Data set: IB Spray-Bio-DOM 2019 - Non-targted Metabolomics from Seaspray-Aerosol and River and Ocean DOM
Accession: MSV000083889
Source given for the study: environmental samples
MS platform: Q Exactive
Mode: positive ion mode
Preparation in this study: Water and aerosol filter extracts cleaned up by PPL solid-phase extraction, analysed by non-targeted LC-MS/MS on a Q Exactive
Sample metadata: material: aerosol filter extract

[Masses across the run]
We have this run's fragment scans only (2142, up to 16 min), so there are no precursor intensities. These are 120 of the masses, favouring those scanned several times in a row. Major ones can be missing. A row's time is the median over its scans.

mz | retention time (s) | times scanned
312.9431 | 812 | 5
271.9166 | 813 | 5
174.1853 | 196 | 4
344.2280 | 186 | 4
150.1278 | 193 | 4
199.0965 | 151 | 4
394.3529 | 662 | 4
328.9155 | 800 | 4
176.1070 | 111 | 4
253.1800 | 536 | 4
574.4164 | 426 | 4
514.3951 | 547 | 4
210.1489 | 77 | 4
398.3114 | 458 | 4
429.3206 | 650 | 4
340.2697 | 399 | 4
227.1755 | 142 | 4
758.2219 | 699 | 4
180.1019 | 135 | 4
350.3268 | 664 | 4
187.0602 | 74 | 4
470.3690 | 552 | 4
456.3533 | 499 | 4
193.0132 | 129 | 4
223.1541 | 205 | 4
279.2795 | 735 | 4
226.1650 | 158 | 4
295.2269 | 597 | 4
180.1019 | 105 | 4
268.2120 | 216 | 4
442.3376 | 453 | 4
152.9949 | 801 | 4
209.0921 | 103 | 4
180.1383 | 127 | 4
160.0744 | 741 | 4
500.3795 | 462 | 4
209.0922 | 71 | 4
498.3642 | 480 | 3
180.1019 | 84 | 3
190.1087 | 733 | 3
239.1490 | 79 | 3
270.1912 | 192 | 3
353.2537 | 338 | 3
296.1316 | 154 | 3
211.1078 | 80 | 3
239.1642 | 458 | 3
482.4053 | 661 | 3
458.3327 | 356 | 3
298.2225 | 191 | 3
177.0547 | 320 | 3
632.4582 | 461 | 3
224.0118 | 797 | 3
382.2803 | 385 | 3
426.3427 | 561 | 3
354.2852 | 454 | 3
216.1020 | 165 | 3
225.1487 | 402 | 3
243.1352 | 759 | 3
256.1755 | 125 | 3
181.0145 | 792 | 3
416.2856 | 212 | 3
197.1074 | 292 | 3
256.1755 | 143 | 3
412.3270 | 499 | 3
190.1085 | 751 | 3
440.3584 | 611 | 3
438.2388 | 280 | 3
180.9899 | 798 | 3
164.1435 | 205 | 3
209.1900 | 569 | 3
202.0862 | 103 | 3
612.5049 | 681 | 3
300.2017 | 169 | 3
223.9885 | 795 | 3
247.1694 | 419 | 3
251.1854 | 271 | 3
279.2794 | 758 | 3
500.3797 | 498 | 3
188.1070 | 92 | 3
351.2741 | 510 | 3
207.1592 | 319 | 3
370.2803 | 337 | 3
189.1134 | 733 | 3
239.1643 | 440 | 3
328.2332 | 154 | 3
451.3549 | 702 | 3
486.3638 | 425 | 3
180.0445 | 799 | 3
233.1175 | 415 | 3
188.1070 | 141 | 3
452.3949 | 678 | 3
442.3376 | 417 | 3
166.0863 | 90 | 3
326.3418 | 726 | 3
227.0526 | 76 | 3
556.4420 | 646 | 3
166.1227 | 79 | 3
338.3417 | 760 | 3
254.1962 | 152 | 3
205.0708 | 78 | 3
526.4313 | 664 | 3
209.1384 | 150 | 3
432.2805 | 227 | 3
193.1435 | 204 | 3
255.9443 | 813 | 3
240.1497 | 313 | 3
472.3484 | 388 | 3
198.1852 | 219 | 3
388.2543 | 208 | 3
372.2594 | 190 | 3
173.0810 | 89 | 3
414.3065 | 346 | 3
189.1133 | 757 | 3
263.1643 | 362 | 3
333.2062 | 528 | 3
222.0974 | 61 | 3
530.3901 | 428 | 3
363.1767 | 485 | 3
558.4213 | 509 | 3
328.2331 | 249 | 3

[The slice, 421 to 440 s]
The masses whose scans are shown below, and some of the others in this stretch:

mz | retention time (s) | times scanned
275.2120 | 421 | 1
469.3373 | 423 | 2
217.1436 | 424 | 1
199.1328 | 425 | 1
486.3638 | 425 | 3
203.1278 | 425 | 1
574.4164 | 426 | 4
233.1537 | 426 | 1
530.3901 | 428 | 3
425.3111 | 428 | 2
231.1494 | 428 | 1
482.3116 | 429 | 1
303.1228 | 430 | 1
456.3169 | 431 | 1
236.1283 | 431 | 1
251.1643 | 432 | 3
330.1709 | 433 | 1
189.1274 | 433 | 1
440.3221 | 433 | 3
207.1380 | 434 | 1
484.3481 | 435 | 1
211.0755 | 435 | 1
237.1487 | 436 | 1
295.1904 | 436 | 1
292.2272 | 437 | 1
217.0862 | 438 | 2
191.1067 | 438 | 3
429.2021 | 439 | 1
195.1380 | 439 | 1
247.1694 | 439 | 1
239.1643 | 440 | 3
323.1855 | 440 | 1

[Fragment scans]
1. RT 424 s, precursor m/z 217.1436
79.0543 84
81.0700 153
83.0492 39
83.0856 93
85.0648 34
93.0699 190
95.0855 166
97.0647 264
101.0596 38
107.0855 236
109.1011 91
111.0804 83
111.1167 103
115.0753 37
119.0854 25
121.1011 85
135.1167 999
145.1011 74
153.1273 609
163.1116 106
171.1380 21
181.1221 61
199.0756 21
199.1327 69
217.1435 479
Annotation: Likely Undecanedioic acid, O=C(O)CCCCCCCCCC(=O)O (C11H20O4, [M+H]+). Class: Fatty Acyls.
Possible structures for C11H20O4 [M+H]+ (probability):
- Undecanedioic acid, O=C(O)CCCCCCCCCC(=O)O: 0.76
- other: 0.24
Peak assignments:
- m/z 79.0543 C6H7+
- m/z 81.0700 C6H9+
- m/z 83.0856 C6H11+
- m/z 93.0699 C7H9+
- m/z 95.0855 C7H11+
- m/z 97.0647 C6H9O+
- m/z 107.0855 C8H11+
- m/z 109.1011 C8H13+
- m/z 111.0804 C7H11O+
- m/z 111.1167 C8H15+
- m/z 121.1011 C9H13+
- m/z 135.1167 C10H15+
- m/z 145.1011 C11H13+
- m/z 153.1273 C10H17O+
- m/z 163.1116 C11H15O+
- m/z 181.1221 C11H17O2+
- m/z 199.1327 C11H19O3+
- m/z 217.1435 precursor

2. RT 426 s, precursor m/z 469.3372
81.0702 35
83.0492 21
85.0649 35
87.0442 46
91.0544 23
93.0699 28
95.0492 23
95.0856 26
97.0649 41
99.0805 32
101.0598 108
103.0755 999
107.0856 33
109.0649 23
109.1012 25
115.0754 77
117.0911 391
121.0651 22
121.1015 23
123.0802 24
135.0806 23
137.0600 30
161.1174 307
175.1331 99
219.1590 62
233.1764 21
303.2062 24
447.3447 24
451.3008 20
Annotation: Ion formula C23H49O9+; adduct and structure open.
Peak assignments:
- m/z 87.0442 C4H7O2+
- m/z 97.0649 C6H9O+
- m/z 101.0598 C5H9O2+
- m/z 103.0755 C5H11O2+
- m/z 115.0754 C6H11O2+
- m/z 117.0911 C6H13O2+
- m/z 161.1174 C8H17O3+
- m/z 175.1331 C9H19O3+
- m/z 219.1590 C11H23O4+

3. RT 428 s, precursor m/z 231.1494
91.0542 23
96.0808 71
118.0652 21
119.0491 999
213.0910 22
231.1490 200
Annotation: Likely formula C14H18N2O ([M+H]+, ion C14H19N2O+).
Peak assignments:
- m/z 96.0808 C6H10N+
- m/z 119.0491 C8H7O+
- m/z 231.1490 precursor

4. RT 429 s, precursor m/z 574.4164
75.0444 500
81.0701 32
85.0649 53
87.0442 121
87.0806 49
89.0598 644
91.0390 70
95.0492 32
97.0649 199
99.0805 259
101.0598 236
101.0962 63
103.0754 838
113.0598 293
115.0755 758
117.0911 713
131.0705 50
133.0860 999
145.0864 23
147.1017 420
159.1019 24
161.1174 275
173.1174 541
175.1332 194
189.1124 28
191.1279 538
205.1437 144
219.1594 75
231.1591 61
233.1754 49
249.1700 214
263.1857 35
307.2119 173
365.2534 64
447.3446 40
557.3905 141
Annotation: Likely formula C27H56O11 ([M+NH4]+, ion C27H60NO11+).
Peak assignments:
- m/z 75.0444 C3H7O2+
- m/z 85.0649 C5H9O+
- m/z 87.0442 C4H7O2+
- m/z 87.0806 C5H11O+
- m/z 89.0598 C4H9O2+
- m/z 91.0390 C3H7O3+
- m/z 97.0649 C6H9O+
- m/z 99.0805 C6H11O+
- m/z 101.0598 C5H9O2+
- m/z 101.0962 C6H13O+
- m/z 103.0754 C5H11O2+
- m/z 113.0598 C6H9O2+
- m/z 115.0755 C6H11O2+
- m/z 117.0911 C6H13O2+
- m/z 131.0705 C6H11O3+
- m/z 133.0860 C6H13O3+
- m/z 147.1017 C7H15O3+
- m/z 161.1174 C8H17O3+
- m/z 173.1174 C9H17O3+
- m/z 175.1332 C9H19O3+
- m/z 191.1279 C9H19O4+
- m/z 205.1437 C10H21O4+
- m/z 219.1594 C11H23O4+
- m/z 231.1591 C12H23O4+
- m/z 233.1754 C12H25O4+
- m/z 249.1700 C12H25O5+
- m/z 307.2119 C15H31O6+
- m/z 557.3905 C27H57O11+

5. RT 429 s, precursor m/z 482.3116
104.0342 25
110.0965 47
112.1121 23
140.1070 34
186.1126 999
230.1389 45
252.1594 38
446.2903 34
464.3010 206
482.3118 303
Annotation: Ion formula C26H44NO7+; adduct and structure open.
Peak assignments:
- m/z 110.0965 C7H12N+
- m/z 186.1126 C9H16NO3+
- m/z 230.1389 C11H20NO4+
- m/z 464.3010 C26H42NO6+
- m/z 482.3118 precursor

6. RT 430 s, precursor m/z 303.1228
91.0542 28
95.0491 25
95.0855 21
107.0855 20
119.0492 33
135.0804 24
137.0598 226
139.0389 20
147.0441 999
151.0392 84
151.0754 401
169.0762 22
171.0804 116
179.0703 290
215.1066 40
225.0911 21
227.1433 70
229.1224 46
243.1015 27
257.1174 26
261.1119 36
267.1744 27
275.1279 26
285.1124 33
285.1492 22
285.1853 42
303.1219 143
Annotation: Likely formula C17H18O5 ([M+H]+, ion C17H19O5+).
Possible structures for C17H18O5 [M+H]+ (probability):
- 1,2-bis(4-hydroxy-3-methoxyphenyl)propan-1-one, COc1cc(C(=O)C(C)c2ccc(O)c(OC)c2)ccc1O: 0.16
- other: 0.84
Peak assignments:
- m/z 137.0598 C8H9O2+
- m/z 147.0441 C9H7O2+
- m/z 151.0392 C8H7O3+
- m/z 151.0754 C9H11O2+
- m/z 171.0804 C12H11O+
- m/z 179.0703 C10H11O3+
- m/z 215.1066 C14H15O2+
- m/z 229.1224 C15H17O2+
- m/z 303.1219 precursor

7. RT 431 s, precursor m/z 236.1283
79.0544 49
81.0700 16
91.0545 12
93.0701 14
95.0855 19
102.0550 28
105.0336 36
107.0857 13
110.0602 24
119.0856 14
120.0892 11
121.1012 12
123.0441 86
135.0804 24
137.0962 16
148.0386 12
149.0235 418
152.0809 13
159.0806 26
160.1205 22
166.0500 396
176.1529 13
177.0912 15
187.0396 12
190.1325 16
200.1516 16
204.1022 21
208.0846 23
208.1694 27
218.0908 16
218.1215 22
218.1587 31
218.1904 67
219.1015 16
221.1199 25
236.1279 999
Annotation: Likely formula C13H17NO3 ([M+H]+, ion C13H18NO3+). Class: Benzene and substituted derivatives.
Peak assignments:
- m/z 79.0544 C6H7+
- m/z 95.0855 C7H11+
- m/z 102.0550 C4H8NO2+
- m/z 105.0336 C7H5O+
- m/z 110.0602 C6H8NO+
- m/z 123.0441 C7H7O2+
- m/z 135.0804 C9H11O+
- m/z 149.0235 C8H5O3+
- m/z 159.0806 C11H11O+
- m/z 166.0500 C8H8NO3+
- m/z 204.1022 C12H14NO2+
- m/z 236.1279 precursor

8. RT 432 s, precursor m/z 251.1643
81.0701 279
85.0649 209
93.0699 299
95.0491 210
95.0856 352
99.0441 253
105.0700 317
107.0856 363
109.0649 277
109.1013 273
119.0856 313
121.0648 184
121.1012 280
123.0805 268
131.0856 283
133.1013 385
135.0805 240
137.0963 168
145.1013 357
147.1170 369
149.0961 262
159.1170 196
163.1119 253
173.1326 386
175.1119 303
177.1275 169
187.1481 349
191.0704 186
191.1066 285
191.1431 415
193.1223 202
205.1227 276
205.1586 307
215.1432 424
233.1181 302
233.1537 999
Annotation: Likely formula C15H22O3 ([M+H]+, ion C15H23O3+).
Peak assignments:
- m/z 81.0701 C6H9+
- m/z 85.0649 C5H9O+
- m/z 93.0699 C7H9+
- m/z 95.0491 C6H7O+
- m/z 95.0856 C7H11+
- m/z 99.0441 C5H7O2+
- m/z 105.0700 C8H9+
- m/z 107.0856 C8H11+
- m/z 109.0649 C7H9O+
- m/z 109.1013 C8H13+
- m/z 119.0856 C9H11+
- m/z 121.0648 C8H9O+
- m/z 121.1012 C9H13+
- m/z 123.0805 C8H11O+
- m/z 131.0856 C10H11+
- m/z 133.1013 C10H13+
- m/z 135.0805 C9H11O+
- m/z 137.0963 C9H13O+
- m/z 145.1013 C11H13+
- m/z 147.1170 C11H15+
- m/z 149.0961 C10H13O+
- m/z 159.1170 C12H15+
- m/z 163.1119 C11H15O+
- m/z 173.1326 C13H17+
- m/z 175.1119 C12H15O+
- m/z 177.1275 C12H17O+
- m/z 187.1481 C14H19+
- m/z 191.1066 C12H15O2+
- m/z 191.1431 C13H19O+
- m/z 193.1223 C12H17O2+
- m/z 205.1227 C13H17O2+
- m/z 205.1586 C14H21O+
- m/z 215.1432 C15H19O+
- m/z 233.1537 C15H21O2+

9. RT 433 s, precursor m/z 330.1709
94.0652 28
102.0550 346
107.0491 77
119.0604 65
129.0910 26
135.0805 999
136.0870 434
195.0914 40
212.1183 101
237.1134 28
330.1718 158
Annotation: Likely formula C19H23NO4 ([M+H]+, ion C19H24NO4+). Class: Benzene and substituted derivatives.
Possible structures for C19H23NO4 [M+H]+ (probability):
- CC(C)(c1ccc(O)cc1)c1ccc(OCC(O)CNC=O)cc1 (in silico): 0.20
- other: 0.80
Peak assignments:
- m/z 102.0550 C4H8NO2+
- m/z 107.0491 C7H7O+
- m/z 135.0805 C9H11O+
- m/z 330.1718 precursor

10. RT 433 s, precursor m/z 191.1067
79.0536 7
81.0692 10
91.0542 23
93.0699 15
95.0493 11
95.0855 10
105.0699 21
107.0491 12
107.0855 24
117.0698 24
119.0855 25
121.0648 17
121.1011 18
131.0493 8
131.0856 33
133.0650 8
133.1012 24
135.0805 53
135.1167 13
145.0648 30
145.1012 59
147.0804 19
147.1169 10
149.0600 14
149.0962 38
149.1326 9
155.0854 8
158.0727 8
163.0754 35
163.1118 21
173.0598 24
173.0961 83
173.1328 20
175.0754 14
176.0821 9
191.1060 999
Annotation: Ion formula C12H15O2+; adduct and structure open.
Peak assignments:
- m/z 79.0536 C6H7+
- m/z 81.0692 C6H9+
- m/z 91.0542 C7H7+
- m/z 93.0699 C7H9+
- m/z 95.0493 C6H7O+
- m/z 95.0855 C7H11+
- m/z 105.0699 C8H9+
- m/z 107.0491 C7H7O+
- m/z 107.0855 C8H11+
- m/z 117.0698 C9H9+
- m/z 119.0855 C9H11+
- m/z 121.0648 C8H9O+
- m/z 121.1011 C9H13+
- m/z 131.0493 C9H7O+
- m/z 131.0856 C10H11+
- m/z 133.0650 C9H9O+
- m/z 133.1012 C10H13+
- m/z 135.0805 C9H11O+
- m/z 135.1167 C10H15+
- m/z 145.0648 C10H9O+
- m/z 145.1012 C11H13+
- m/z 147.0804 C10H11O+
- m/z 147.1169 C11H15+
- m/z 149.0600 C9H9O2+
- m/z 149.0962 C10H13O+
- m/z 155.0854 C12H11+
- m/z 163.0754 C10H11O2+
- m/z 163.1118 C11H15O+
- m/z 173.0961 C12H13O+
- m/z 175.0754 C11H11O2+
- m/z 191.1060 precursor

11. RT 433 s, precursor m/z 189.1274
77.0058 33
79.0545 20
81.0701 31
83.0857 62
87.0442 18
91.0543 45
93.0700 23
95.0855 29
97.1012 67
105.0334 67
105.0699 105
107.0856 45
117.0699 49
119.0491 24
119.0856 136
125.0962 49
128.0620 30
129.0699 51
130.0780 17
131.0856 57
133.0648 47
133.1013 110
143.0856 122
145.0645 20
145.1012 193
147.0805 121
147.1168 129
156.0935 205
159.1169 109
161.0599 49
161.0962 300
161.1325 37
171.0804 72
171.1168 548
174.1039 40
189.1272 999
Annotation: Ion formula C13H17O+; adduct and structure open.
Peak assignments:
- m/z 81.0701 C6H9+
- m/z 83.0857 C6H11+
- m/z 91.0543 C7H7+
- m/z 93.0700 C7H9+
- m/z 95.0855 C7H11+
- m/z 97.1012 C7H13+
- m/z 105.0334 C7H5O+
- m/z 105.0699 C8H9+
- m/z 107.0856 C8H11+
- m/z 117.0699 C9H9+
- m/z 119.0491 C8H7O+
- m/z 119.0856 C9H11+
- m/z 125.0962 C8H13O+
- m/z 129.0699 C10H9+
- m/z 131.0856 C10H11+
- m/z 133.0648 C9H9O+
- m/z 133.1013 C10H13+
- m/z 143.0856 C11H11+
- m/z 145.1012 C11H13+
- m/z 147.0805 C10H11O+
- m/z 147.1168 C11H15+
- m/z 156.0935 C12H12+•
- m/z 159.1169 C12H15+
- m/z 161.0962 C11H13O+
- m/z 161.1325 C12H17+
- m/z 171.1168 C13H15+
- m/z 189.1272 precursor

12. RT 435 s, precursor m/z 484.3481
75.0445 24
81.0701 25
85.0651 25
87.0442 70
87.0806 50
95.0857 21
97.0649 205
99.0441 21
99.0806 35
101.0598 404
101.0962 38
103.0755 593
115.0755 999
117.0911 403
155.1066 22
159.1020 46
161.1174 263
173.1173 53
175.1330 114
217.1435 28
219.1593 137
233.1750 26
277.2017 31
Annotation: Likely formula C23H46O9 ([M+NH4]+, ion C23H50NO9+).
Peak assignments:
- m/z 87.0442 C4H7O2+
- m/z 87.0806 C5H11O+
- m/z 97.0649 C6H9O+
- m/z 101.0598 C5H9O2+
- m/z 103.0755 C5H11O2+
- m/z 115.0755 C6H11O2+
- m/z 117.0911 C6H13O2+
- m/z 159.1020 C8H15O3+
- m/z 161.1174 C8H17O3+
- m/z 173.1173 C9H17O3+
- m/z 175.1330 C9H19O3+
- m/z 219.1593 C11H23O4+

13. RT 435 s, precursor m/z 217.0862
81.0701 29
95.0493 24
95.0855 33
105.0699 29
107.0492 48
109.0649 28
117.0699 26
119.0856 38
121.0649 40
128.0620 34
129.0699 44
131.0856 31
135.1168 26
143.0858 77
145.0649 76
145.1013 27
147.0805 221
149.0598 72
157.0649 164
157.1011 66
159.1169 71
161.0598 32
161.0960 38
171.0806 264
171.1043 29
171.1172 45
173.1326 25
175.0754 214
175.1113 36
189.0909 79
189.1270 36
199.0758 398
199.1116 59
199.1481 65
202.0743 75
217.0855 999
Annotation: Ion formula C13H13O3+; adduct and structure open.
Peak assignments:
- m/z 81.0701 C6H9+
- m/z 95.0493 C6H7O+
- m/z 105.0699 C8H9+
- m/z 107.0492 C7H7O+
- m/z 109.0649 C7H9O+
- m/z 117.0699 C9H9+
- m/z 119.0856 C9H11+
- m/z 121.0649 C8H9O+
- m/z 129.0699 C10H9+
- m/z 131.0856 C10H11+
- m/z 143.0858 C11H11+
- m/z 145.0649 C10H9O+
- m/z 145.1013 C11H13+
- m/z 147.0805 C10H11O+
- m/z 149.0598 C9H9O2+
- m/z 157.0649 C11H9O+
- m/z 161.0598 C10H9O2+
- m/z 161.0960 C11H13O+
- m/z 171.0806 C12H11O+
- m/z 175.0754 C11H11O2+
- m/z 189.0909 C12H13O2+
- m/z 199.0758 C13H11O2+
- m/z 217.0855 precursor

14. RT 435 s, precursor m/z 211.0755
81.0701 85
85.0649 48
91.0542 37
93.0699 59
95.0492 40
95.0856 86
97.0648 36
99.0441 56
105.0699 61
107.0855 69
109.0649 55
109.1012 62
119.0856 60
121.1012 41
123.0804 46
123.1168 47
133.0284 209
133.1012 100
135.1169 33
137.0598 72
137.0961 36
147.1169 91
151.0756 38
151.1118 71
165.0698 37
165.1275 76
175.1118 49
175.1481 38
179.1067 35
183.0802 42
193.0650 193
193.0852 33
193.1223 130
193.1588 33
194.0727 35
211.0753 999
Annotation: [M+H]+ of C14H10O2; a weak lead is 3 - Phenylphthalide, O=C1OC(c2ccccc2)c2ccccc21 or something close to it.

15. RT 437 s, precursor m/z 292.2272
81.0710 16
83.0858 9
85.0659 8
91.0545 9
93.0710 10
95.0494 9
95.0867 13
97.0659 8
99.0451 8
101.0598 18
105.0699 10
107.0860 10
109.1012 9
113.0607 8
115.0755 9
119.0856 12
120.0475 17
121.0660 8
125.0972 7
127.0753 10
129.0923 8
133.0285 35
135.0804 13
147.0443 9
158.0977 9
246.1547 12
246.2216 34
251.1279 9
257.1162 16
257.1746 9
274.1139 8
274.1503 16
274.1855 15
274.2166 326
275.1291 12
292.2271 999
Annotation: Ion formula probably C18H30NO2+. This spectrum alone may not be enough to confirm it.
Peak assignments:
- m/z 101.0598 C5H9O2+
- m/z 133.0285 C8H5O2+
- m/z 246.2216 C17H28N+
- m/z 274.2166 C18H28NO+
- m/z 292.2271 precursor

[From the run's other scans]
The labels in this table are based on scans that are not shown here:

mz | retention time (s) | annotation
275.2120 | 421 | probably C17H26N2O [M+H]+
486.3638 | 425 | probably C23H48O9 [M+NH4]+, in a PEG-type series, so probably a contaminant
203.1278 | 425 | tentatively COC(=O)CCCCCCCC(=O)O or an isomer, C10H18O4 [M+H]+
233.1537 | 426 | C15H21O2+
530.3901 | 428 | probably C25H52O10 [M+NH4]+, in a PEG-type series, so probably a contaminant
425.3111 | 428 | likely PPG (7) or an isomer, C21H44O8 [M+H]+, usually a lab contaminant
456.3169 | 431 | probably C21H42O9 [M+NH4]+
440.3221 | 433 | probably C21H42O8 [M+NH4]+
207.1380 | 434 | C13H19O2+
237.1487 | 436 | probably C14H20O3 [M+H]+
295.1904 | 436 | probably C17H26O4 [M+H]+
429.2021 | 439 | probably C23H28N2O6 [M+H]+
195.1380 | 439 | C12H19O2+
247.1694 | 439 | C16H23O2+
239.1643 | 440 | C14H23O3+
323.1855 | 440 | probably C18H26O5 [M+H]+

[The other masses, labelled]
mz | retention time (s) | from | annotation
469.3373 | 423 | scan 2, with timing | probably [M+H]+ of the molecule that gives 486.3638 (C23H48O9), in a PEG-type series, so probably a contaminant
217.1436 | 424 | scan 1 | likely Undecanedioic acid, C11H20O4 [M+H]+
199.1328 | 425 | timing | probably [M+H-H2O]+ of the molecule that gives 217.1436 (likely Undecanedioic acid)
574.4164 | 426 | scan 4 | probably C27H56O11 [M+NH4]+, in a PEG-type series, so probably a contaminant
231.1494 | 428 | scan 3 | probably C14H18N2O [M+H]+
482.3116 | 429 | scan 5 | C26H44NO7+
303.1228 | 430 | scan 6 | probably C17H18O5 [M+H]+
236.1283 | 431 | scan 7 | probably C13H17NO3 [M+H]+
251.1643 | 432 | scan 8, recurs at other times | probably C15H22O3 [M+H]+ (perhaps background, or a peak's tail)
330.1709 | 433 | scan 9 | probably C19H23NO4 [M+H]+
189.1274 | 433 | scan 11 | C13H17O+
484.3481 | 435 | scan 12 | probably C23H46O9 [M+NH4]+
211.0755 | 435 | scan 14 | tentatively 3 - Phenylphthalide or an isomer, C14H10O2 [M+H]+
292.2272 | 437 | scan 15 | tentatively C18H30NO2+
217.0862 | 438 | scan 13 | C13H13O3+
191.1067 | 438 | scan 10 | C12H15O2+

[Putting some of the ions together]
- At 424 s, 2 masses probably come from one molecule, likely Undecanedioic acid (C11H20O4): 217.1436 [M+H]+ and 199.1328 [M+H-H2O]+.
- At 425 s, 2 masses probably come from one molecule, C23H48O9, in a PEG-type series, so probably a contaminant: 486.3638 [M+NH4]+ and 469.3373 [M+H]+.